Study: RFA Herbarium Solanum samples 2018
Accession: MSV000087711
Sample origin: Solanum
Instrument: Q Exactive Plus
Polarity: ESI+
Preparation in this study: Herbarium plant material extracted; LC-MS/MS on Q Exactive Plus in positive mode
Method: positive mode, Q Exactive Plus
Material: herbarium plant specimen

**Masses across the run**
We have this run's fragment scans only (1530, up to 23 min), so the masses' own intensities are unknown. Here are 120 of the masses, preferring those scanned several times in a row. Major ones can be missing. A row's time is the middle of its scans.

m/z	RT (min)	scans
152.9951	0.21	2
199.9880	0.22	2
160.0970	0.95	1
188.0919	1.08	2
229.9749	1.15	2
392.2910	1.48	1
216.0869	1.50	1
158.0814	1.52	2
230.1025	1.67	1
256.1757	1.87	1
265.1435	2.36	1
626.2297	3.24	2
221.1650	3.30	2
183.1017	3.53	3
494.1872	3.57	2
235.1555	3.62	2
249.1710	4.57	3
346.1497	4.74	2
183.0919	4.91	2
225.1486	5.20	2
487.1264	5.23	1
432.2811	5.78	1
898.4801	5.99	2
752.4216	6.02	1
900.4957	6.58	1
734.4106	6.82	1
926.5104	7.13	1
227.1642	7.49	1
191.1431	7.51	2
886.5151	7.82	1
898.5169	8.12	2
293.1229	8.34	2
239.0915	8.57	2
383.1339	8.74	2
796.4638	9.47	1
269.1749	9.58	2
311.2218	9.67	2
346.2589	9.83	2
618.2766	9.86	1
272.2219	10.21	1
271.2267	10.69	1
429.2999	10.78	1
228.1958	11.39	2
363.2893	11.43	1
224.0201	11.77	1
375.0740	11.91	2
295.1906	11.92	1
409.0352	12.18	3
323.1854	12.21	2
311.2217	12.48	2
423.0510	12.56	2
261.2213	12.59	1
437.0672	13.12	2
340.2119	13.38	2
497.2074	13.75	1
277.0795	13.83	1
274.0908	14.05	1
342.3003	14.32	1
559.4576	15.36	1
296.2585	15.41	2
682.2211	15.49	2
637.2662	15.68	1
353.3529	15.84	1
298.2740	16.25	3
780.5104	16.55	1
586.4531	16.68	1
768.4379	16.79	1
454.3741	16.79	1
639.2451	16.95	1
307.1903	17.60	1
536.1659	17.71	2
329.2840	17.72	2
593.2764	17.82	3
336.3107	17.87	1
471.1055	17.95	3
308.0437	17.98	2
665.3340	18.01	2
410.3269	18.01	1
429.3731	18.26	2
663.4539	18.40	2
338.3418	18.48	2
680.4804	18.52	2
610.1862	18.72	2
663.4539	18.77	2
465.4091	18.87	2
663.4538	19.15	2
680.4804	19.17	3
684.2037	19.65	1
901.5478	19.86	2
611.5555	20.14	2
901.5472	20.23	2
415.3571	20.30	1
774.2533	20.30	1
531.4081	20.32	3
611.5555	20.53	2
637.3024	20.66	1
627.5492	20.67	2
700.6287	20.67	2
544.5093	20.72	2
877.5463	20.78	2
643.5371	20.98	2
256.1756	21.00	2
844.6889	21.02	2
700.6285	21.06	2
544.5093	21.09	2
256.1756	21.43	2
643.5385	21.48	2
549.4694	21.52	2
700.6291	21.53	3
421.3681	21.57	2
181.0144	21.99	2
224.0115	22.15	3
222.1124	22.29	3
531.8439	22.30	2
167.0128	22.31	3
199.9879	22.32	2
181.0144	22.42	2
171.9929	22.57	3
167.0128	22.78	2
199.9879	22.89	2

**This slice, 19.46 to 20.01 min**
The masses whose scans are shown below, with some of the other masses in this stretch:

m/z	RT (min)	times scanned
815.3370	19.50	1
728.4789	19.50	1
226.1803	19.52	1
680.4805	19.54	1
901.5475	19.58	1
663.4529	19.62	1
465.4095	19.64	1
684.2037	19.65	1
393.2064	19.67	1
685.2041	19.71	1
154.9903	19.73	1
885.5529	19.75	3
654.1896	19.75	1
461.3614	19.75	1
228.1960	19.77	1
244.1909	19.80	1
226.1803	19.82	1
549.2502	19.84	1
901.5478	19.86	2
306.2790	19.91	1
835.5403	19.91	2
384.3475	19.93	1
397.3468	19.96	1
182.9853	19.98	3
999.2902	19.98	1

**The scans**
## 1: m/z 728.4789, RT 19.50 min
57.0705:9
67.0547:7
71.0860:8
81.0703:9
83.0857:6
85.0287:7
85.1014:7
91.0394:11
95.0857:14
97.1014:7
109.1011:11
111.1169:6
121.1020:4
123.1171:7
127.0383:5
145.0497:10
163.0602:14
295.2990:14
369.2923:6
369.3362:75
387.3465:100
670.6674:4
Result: Ranked ion formulas (unconfirmed): C35H70NO14+, score 0.74. If right, neutral C35H66O14, [M+NH4]+. Under C35H70NO14+: fragment formulas: 387.3465 C23H47O4+, 369.3362 C23H45O3+, 295.2990 C20H39O+, 163.0602 C6H11O5+, 145.0497 C6H9O4+, 127.0383 C6H7O3+, 123.1171 C9H15+, 121.1020 C9H13+, 111.1169 C8H15+, 109.1011 C8H13+, 97.1014 C7H13+, 95.0857 C7H11+, 91.0394 C3H7O3+, 85.1014 C6H13+, 85.0287 C4H5O2+, 83.0857 C6H11+, 81.0703 C6H9+, 71.0860 C5H11+, 67.0547 C5H7+, 57.0705 C4H9+.

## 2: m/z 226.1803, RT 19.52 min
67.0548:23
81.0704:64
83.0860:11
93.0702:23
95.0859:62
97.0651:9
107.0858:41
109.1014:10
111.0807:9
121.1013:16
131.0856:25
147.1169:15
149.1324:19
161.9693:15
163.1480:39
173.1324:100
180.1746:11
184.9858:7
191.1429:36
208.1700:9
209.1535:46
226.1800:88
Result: Ion formula C13H24NO2+; adduct and structure open. Estimated probability 1.00.
Annotated peaks:
67.0548 C5H7+
81.0704 C6H9+
83.0860 C6H11+
93.0702 C7H9+
95.0859 C7H11+
97.0651 C6H9O+
107.0858 C8H11+
109.1014 C8H13+
111.0807 C7H11O+
121.1013 C9H13+
131.0856 C10H11+
147.1169 C11H15+
149.1324 C11H17+ (loss of C2H7NO2)
163.1480 C12H19+ (loss of CH5NO2)
173.1324 C13H17+ (loss of 2 H2O + NH3)
180.1746 C12H22N+ (loss of CH2O2)
191.1429 C13H19O+ (loss of H2O + NH3)
208.1700 C13H22NO+ (loss of H2O)
209.1535 C13H21O2+ (loss of NH3)
226.1800 C13H24NO2+ precursor

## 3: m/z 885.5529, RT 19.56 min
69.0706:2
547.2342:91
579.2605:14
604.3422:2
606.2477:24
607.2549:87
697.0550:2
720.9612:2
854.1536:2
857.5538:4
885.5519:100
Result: [M+H]+ of C55H72N4O6; a weak lead is Pheophytin-b, C=Cc1c(C)c2cc3nc(c4c5[nH]c(cc6nc(cc1[nH]2)C(C=O)=C6CC)c(C)c5C(=O)C4C(=O)OC)C(CCC(=O)OCC=C(C)CCCC(C)CCCC(C)CCCC(C)C)C3C or something close to it. Estimated probability 0.66. Class: Tetrapyrroles and derivatives.
Annotated peaks:
547.2342 C33H31N4O4+
579.2605 C34H35N4O5+
606.2477 C35H34N4O6+•
607.2549 C35H35N4O6+
885.5519 C55H73N4O6+ precursor

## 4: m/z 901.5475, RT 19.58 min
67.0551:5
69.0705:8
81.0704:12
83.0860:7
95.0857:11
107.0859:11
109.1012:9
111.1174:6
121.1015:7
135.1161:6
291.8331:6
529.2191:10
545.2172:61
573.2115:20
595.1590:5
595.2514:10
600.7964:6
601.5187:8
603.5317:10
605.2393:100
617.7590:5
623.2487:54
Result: Likely formula C55H72N4O7 ([M+H]+, ion C55H73N4O7+). Estimated probability 0.91. Class: Tetrapyrroles and derivatives.
Possible structures for C55H72N4O7 [M+H]+ (probability):
C=Cc1c(C)c2cc3nc(c4c5[nH]c(cc6nc(cc1[nH]2)C(C=O)=C6CC)c(C)c5C(=O)C4(O)C(=O)OC)C(CCC(=O)OCC=C(C)CCCC(C)CCCC(C)CCCC(C)C)C3C (45%)
not listed (55%)
Annotated peaks:
67.0551 C5H7+
69.0705 C5H9+
81.0704 C6H9+
83.0860 C6H11+
95.0857 C7H11+
107.0859 C8H11+
109.1012 C8H13+
111.1174 C8H15+
121.1015 C9H13+
135.1161 C10H15+
545.2172 C33H29N4O4+
605.2393 C35H33N4O6+
623.2487 C35H35N4O7+

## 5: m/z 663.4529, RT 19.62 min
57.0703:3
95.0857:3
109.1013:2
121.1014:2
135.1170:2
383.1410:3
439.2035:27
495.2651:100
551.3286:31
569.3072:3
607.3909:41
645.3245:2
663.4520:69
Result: Putatively Tris(2,4-di-tert-butylphenyl)phosphate (C42H63O4P, [M+H]+): CC(C)(C)c1ccc(OP(=O)(Oc2ccc(C(C)(C)C)cc2C(C)(C)C)Oc2ccc(C(C)(C)C)cc2C(C)(C)C)c(C(C)(C)C)c1. Belongs to Organic acids and derivatives > Organic phosphoric acids and derivatives.
Annotated peaks:
383.1410 C22H24O4P+
439.2035 C26H32O4P+
495.2651 C30H40O4P+
551.3286 C34H48O4P+
607.3909 C38H56O4P+ (loss of C4H8)
663.4520 C42H64O4P+ precursor

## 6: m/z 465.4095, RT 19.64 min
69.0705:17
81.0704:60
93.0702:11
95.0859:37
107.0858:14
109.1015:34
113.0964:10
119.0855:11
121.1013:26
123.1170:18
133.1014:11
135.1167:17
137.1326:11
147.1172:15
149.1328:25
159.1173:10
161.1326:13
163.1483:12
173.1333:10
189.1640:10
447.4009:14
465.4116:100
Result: Formula only (level 4): C33H52O, [M+H]+.
Annotated peaks:
69.0705 C5H9+
81.0704 C6H9+
93.0702 C7H9+
95.0859 C7H11+
107.0858 C8H11+
109.1015 C8H13+
113.0964 C7H13O+
119.0855 C9H11+
121.1013 C9H13+
123.1170 C9H15+
133.1014 C10H13+
135.1167 C10H15+
137.1326 C10H17+
147.1172 C11H15+
149.1328 C11H17+
159.1173 C12H15+
161.1326 C12H17+
163.1483 C12H19+
173.1333 C13H17+
189.1640 C14H21+
465.4116 C33H53O+ precursor

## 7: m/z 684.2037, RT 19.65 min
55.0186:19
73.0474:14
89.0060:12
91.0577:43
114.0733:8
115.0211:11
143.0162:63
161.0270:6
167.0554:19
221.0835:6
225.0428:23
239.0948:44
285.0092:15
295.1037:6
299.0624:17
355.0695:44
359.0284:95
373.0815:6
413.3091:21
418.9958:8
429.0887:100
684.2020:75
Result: Likely siloxane background ion. Estimated probability 0.95.

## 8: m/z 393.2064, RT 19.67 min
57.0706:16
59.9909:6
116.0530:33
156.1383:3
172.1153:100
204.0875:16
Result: Likely formula C18H36N2OS3 ([M+H]+, ion C18H37N2OS3+). Estimated probability 0.88.
Possible structures for C18H36N2OS3 [M+H]+ (probability):
CCCCN(CCCC)C(=O)SSC(=S)N(CCCC)CCCC (in silico) (16%)
CCCCN(CCCC)C(=S)S(=O)C(=S)N(CCCC)CCCC (in silico) (3%)
not listed (81%)
Annotated peaks:
57.0706 C4H9+
59.9909 CH2NS+
116.0530 C5H10NS+
172.1153 C9H18NS+
204.0875 C9H18NS2+

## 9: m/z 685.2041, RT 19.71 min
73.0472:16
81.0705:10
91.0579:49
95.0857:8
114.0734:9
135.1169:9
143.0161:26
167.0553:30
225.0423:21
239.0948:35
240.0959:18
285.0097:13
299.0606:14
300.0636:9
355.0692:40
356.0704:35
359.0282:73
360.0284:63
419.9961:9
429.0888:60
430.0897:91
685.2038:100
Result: Fragments with one fitting formula: 135.1169 C10H15+, 95.0857 C7H11+.

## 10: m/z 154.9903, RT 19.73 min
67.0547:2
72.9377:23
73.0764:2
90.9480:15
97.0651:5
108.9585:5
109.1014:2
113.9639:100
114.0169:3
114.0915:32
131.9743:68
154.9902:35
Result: Likely inorganic or metal-containing ion. Estimated probability 0.80.

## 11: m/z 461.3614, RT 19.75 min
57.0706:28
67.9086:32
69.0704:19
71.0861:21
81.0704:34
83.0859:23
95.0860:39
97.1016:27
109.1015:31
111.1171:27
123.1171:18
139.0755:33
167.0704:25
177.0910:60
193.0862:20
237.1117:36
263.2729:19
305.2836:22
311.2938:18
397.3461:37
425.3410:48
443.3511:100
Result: Ion formula C29H49O4+; adduct and structure open. Estimated probability 0.97.
Annotated peaks:
57.0706 C4H9+
69.0704 C5H9+
71.0861 C5H11+
81.0704 C6H9+
83.0859 C6H11+
95.0860 C7H11+
97.1016 C7H13+
109.1015 C8H13+
111.1171 C8H15+
123.1171 C9H15+
139.0755 C8H11O2+
167.0704 C9H11O3+
177.0910 C11H13O2+
193.0862 C11H13O3+
237.1117 C13H17O4+
263.2729 C19H35+
305.2836 C21H37O+
311.2938 C20H39O2+
397.3461 C28H45O+ (loss of CH2O2 + H2O)
425.3410 C29H45O2+ (loss of 2 H2O)
443.3511 C29H47O3+ (loss of H2O)

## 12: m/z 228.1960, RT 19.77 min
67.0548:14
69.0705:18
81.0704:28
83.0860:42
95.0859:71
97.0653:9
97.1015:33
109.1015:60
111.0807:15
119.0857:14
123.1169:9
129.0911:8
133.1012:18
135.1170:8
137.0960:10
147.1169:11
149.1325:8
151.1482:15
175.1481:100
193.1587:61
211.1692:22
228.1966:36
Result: Ion formula C13H26NO2+; adduct and structure open. Estimated probability 1.00. Class: Fatty Acyls.
Annotated peaks:
67.0548 C5H7+
69.0705 C5H9+
81.0704 C6H9+
83.0860 C6H11+
95.0859 C7H11+
97.0653 C6H9O+
97.1015 C7H13+
109.1015 C8H13+
111.0807 C7H11O+
119.0857 C9H11+
123.1169 C9H15+
129.0911 C7H13O2+ (loss of C6H13N)
133.1012 C10H13+
135.1170 C10H15+
147.1169 C11H15+
149.1325 C11H17+
151.1482 C11H19+ (loss of C2H7NO2)
175.1481 C13H19+ (loss of 2 H2O + NH3)
193.1587 C13H21O+ (loss of H2O + NH3)
211.1692 C13H23O2+ (loss of NH3)
228.1966 C13H26NO2+ precursor

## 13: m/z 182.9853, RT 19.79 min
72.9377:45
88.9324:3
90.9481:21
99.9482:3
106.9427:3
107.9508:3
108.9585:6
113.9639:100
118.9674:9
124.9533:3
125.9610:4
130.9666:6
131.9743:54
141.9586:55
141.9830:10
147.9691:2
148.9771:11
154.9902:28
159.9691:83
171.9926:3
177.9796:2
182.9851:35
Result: Likely inorganic or metal-containing ion. Estimated probability 0.80.

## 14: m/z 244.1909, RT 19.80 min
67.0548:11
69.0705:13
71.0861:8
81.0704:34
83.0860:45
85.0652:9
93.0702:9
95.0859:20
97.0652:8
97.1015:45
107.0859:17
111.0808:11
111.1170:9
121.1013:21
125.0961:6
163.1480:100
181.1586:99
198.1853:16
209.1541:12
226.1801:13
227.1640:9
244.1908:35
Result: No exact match. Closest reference: Brassylic acid, O=C(O)CCCCCCCCCCCC(=O)O ([M+H]+ 245.1747), shifted by -0.9840 (+HN -O). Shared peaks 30, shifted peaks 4. Ion C13H26NO3+, neutral C13H25NO3. Most simply O replaced by NH (such as acid to amide), position undetermined. The scaffold is a hypothesis.
Annotated peaks:
67.0548 C5H7+
69.0705 C5H9+
71.0861 C5H11+
81.0704 C6H9+
83.0860 C6H11+
85.0652 C5H9O+
93.0702 C7H9+
95.0859 C7H11+
97.0652 C6H9O+
97.1015 C7H13+
107.0859 C8H11+
111.0808 C7H11O+
121.1013 C9H13+
125.0961 C8H13O+
163.1480 C12H19+
181.1586 C12H21O+ (loss of CH5NO2)
198.1853 C12H24NO+ (loss of CH2O2)
209.1541 C13H21O2+ (loss of H2O + NH3)
226.1801 C13H24NO2+ (loss of H2O)
227.1640 C13H23O3+ (loss of NH3)
244.1908 C13H26NO3+ precursor

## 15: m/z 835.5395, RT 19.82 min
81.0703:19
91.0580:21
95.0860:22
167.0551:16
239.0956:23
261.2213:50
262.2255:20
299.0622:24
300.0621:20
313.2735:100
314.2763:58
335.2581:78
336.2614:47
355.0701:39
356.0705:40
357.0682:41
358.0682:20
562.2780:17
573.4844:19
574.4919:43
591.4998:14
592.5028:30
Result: Fragments with one fitting formula: 95.0860 C7H11+, 81.0703 C6H9+.

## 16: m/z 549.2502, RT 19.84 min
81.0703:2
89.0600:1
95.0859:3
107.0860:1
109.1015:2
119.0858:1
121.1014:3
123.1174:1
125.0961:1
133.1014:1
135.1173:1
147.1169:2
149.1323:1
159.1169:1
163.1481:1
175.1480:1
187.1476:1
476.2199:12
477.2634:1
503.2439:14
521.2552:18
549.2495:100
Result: Precursor loses CO to 521.2552, CH2O2 to 503.2439. Fragments with one fitting formula: 163.1481 C12H19+, 159.1169 C12H15+, 149.1323 C11H17+, 147.1169 C11H15+, 135.1173 C10H15+, 133.1014 C10H13+, 125.0961 C8H13O+, 123.1174 C9H15+, 121.1014 C9H13+, 119.0858 C9H11+, 109.1015 C8H13+, 107.0860 C8H11+, 95.0859 C7H11+, 89.0600 C4H9O2+, 81.0703 C6H9+.

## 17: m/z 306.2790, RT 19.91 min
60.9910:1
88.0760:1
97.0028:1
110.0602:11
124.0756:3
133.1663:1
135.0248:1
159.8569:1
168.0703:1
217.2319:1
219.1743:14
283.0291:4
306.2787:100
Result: [M+H]+ of C20H35NO; a weak lead is 4-(tetradecylamino)phenol, CCCCCCCCCCCCCCNc1ccc(O)cc1 or something close to it. Estimated probability 0.56. Class: Organonitrogen compounds.
Annotated peaks:
88.0760 C4H10NO+
110.0602 C6H8NO+
124.0756 C7H10NO+
219.1743 C15H23O+ (loss of C5H13N)
306.2787 C20H36NO+ precursor

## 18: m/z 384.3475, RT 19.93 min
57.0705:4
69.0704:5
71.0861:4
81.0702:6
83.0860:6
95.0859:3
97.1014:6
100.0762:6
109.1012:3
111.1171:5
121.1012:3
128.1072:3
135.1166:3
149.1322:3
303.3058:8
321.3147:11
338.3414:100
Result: Likely formula C23H45NO3 ([M+H]+, ion C23H46NO3+). Estimated probability 0.96. Class: Fatty Acyls.
Annotated peaks:
69.0704 C5H9+
81.0702 C6H9+
83.0860 C6H11+
97.1014 C7H13+
100.0762 C5H10NO+
111.1171 C8H15+
321.3147 C22H41O+ (loss of CH5NO2)
338.3414 C22H44NO+ (loss of CH2O2)

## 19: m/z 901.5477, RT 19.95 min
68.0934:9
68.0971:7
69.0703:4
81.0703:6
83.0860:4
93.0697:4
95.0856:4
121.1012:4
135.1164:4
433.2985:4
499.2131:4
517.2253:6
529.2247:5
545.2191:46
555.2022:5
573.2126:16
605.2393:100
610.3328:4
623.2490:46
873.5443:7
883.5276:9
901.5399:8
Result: Likely formula C55H72N4O7 ([M+H]+, ion C55H73N4O7+). Estimated probability 0.84.
Annotated peaks:
69.0703 C5H9+
81.0703 C6H9+
95.0856 C7H11+
135.1164 C10H15+
545.2191 C33H29N4O4+
573.2126 C34H29N4O5+
605.2393 C35H33N4O6+
623.2490 C35H35N4O7+
901.5399 C55H73N4O7+ precursor

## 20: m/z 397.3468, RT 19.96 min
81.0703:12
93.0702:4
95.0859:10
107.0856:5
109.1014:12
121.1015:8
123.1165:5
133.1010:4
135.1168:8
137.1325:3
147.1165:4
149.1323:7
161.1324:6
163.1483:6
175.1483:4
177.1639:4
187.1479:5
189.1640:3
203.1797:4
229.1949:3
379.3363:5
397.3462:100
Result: Ion formula C28H45O+; adduct and structure open. Estimated probability 1.00. Class: Steroids and steroid derivatives.
Possible structures for C28H44O [M+H]+ (probability):
ergosta-5,7,24(28)-trien-3beta-ol, C=C(CCC(C)C1CCC2C3=CC=C4CC(O)CCC4(C)C3CCC21C)C(C)C (8%)
Vitamin D2, C=C1CCC(O)CC1=CC=C1CCCC2(C)C1CCC2C(C)C=CC(C)C(C)C (5%)
not listed (87%)
Annotated peaks:
81.0703 C6H9+
93.0702 C7H9+
95.0859 C7H11+
107.0856 C8H11+
109.1014 C8H13+
121.1015 C9H13+
123.1165 C9H15+
133.1010 C10H13+
135.1168 C10H15+
137.1325 C10H17+
147.1165 C11H15+
149.1323 C11H17+
161.1324 C12H17+
163.1483 C12H19+
175.1483 C13H19+
177.1639 C13H21+
187.1479 C14H19+
189.1640 C14H21+
203.1797 C15H23+
229.1949 C17H25+
379.3363 C28H43+ (loss of H2O)
397.3462 C28H45O+ precursor

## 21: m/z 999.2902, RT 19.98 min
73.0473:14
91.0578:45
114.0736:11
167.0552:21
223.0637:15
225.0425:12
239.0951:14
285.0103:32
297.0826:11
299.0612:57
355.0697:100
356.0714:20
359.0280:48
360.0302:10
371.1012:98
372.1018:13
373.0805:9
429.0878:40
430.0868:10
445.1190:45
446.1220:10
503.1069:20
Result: Likely siloxane background ion. Estimated probability 0.95.

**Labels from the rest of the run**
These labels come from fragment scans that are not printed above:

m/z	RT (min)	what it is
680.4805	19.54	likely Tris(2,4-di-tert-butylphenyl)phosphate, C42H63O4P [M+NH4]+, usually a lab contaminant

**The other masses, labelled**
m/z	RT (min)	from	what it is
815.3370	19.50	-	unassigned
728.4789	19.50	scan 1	unassigned
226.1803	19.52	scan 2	C13H24NO2+
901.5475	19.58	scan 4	probably C55H72N4O7 [M+H]+
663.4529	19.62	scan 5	putatively Tris(2,4-di-tert-butylphenyl)phosphate, C42H63O4P [M+H]+, usually a lab contaminant
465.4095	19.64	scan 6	probably C33H52O [M+H]+
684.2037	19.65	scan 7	probably a siloxane background ion
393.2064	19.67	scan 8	probably C18H36N2OS3 [M+H]+
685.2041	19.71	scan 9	unassigned
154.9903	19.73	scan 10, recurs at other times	probably an inorganic or metal-containing ion (perhaps background, or a peak's tail)
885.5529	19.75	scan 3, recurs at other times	tentatively Pheophytin-b or an isomer, C55H72N4O6 [M+H]+ (perhaps background, or a peak's tail)
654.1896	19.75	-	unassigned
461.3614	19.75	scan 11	C29H49O4+
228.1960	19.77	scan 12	C13H26NO2+
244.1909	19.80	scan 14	probably C13H25NO3 [M+H]+
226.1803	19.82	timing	probably [M+H-H2O]+ of the molecule that gives 244.1909 (C13H25NO3)
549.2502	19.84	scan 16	unassigned
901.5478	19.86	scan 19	probably C55H72N4O7 [M+H]+
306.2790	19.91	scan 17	tentatively 4-(tetradecylamino)phenol or an isomer, C20H35NO [M+H]+
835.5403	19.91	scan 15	unassigned
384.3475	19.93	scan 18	probably C23H45NO3 [M+H]+
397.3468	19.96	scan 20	C28H45O+
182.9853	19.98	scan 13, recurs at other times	probably an inorganic or metal-containing ion (perhaps background, or a peak's tail)
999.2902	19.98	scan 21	probably a siloxane background ion

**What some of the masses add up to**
- At 19.80 min, 2 masses probably come from one molecule, C13H25NO3: 244.1909 [M+H]+ and 226.1803 [M+H-H2O]+.